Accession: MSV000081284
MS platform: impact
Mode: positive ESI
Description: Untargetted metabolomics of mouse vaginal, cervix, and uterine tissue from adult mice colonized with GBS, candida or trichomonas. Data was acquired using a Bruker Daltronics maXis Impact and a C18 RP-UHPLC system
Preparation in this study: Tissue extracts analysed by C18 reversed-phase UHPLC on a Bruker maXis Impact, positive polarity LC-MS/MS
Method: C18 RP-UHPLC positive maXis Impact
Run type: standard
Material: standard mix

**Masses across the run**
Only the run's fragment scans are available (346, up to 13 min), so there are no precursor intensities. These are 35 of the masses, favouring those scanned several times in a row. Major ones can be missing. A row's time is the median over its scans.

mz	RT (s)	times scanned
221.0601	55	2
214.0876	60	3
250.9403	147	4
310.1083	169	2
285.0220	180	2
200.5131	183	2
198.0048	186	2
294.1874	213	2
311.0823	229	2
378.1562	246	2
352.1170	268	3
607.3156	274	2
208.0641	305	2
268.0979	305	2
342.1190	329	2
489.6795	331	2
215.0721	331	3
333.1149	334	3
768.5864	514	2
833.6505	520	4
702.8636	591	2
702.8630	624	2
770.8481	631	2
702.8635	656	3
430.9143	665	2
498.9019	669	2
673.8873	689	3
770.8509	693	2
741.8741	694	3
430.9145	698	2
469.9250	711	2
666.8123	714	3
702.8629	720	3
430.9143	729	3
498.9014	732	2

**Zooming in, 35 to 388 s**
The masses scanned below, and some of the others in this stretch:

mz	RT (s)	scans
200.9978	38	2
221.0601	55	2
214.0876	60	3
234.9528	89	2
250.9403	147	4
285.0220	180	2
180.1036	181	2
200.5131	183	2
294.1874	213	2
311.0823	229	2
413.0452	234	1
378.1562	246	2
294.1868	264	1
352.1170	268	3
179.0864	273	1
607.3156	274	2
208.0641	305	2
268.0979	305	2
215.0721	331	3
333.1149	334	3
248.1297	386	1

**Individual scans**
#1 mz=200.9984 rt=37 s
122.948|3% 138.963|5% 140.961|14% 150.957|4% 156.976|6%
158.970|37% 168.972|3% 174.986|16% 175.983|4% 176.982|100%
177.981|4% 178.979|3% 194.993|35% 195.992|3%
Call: Reads as inorganic or metal-containing ion. Estimated probability 0.80.

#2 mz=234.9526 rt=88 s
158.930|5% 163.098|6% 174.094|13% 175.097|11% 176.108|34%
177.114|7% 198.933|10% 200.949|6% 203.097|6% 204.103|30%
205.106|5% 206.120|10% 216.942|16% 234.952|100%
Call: Reads as inorganic or metal-containing ion. A better scan would help confirm this. Estimated probability 0.77.

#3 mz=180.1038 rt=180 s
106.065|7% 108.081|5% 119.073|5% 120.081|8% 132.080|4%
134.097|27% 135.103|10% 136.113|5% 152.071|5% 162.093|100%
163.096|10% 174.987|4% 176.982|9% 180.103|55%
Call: Neutral losses: H2O to 162.093.

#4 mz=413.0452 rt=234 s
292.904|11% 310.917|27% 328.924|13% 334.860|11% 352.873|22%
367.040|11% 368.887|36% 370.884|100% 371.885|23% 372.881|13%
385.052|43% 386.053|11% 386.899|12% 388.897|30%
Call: Reads as inorganic or metal-containing ion. Estimated probability 0.80.

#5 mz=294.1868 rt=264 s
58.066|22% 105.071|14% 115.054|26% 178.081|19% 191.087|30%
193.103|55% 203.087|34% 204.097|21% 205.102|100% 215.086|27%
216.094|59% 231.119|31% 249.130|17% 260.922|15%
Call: Likely formula C20H23NO ([M+H]+, ion C20H24NO+). Estimated probability 0.85.
Assigned peaks:
58.066 C3H8N+
105.071 C8H9+
115.054 C9H7+
191.087 C15H11+
193.103 C15H13+
205.102 C16H13+
216.094 C17H12+•
Chance of each structure for C20H23NO [M+H]+:
E-10-Hydroxyamitriptyline, CN(C)CCC=C1c2ccccc2CC(O)c2ccccc21: 0.22
CN(C)CCC1OC12c1ccccc1CCc1ccccc12 (in silico): 0.07
CN(C)CC1CC2c3ccccc3Cc3ccccc3C2O1: 0.05
CN(C)CC(O)C=C1c2ccccc2CCc2ccccc21: 0.04
CN(C)CCC1(C=O)c2ccccc2CCc2ccccc21: 0.04
other: 0.58

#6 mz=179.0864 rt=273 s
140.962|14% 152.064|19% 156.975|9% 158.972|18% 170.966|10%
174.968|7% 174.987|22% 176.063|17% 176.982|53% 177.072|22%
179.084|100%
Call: Best ion formula, uncertain: C14H11+. This spectrum alone may not be enough to confirm it.

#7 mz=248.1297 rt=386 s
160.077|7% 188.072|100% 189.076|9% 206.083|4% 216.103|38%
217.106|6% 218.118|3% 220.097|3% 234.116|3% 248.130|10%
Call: Likely formula C14H17NO3 ([M+H]+, ion C14H18NO3+). Estimated probability 0.88.
Assigned peaks:
160.077 C10H10NO+
188.072 C11H10NO2+
216.103 C13H14NO2+
248.130 precursor

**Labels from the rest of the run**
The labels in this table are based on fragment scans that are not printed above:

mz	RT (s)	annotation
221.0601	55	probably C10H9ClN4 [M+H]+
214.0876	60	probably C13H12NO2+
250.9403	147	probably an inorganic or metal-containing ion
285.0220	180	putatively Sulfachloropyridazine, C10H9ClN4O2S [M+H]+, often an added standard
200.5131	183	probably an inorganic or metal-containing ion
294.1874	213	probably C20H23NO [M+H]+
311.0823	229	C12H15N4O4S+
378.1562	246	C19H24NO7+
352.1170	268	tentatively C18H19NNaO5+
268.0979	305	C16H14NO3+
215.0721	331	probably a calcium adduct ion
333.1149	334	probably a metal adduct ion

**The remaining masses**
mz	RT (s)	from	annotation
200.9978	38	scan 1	probably an inorganic or metal-containing ion
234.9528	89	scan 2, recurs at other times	probably an inorganic or metal-containing ion (perhaps background, or a peak's tail)
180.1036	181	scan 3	unknown
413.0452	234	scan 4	probably an inorganic or metal-containing ion
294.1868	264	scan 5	probably C20H23NO [M+H]+
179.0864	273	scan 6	tentatively C14H11+
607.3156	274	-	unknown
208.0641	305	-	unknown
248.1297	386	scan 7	probably C14H17NO3 [M+H]+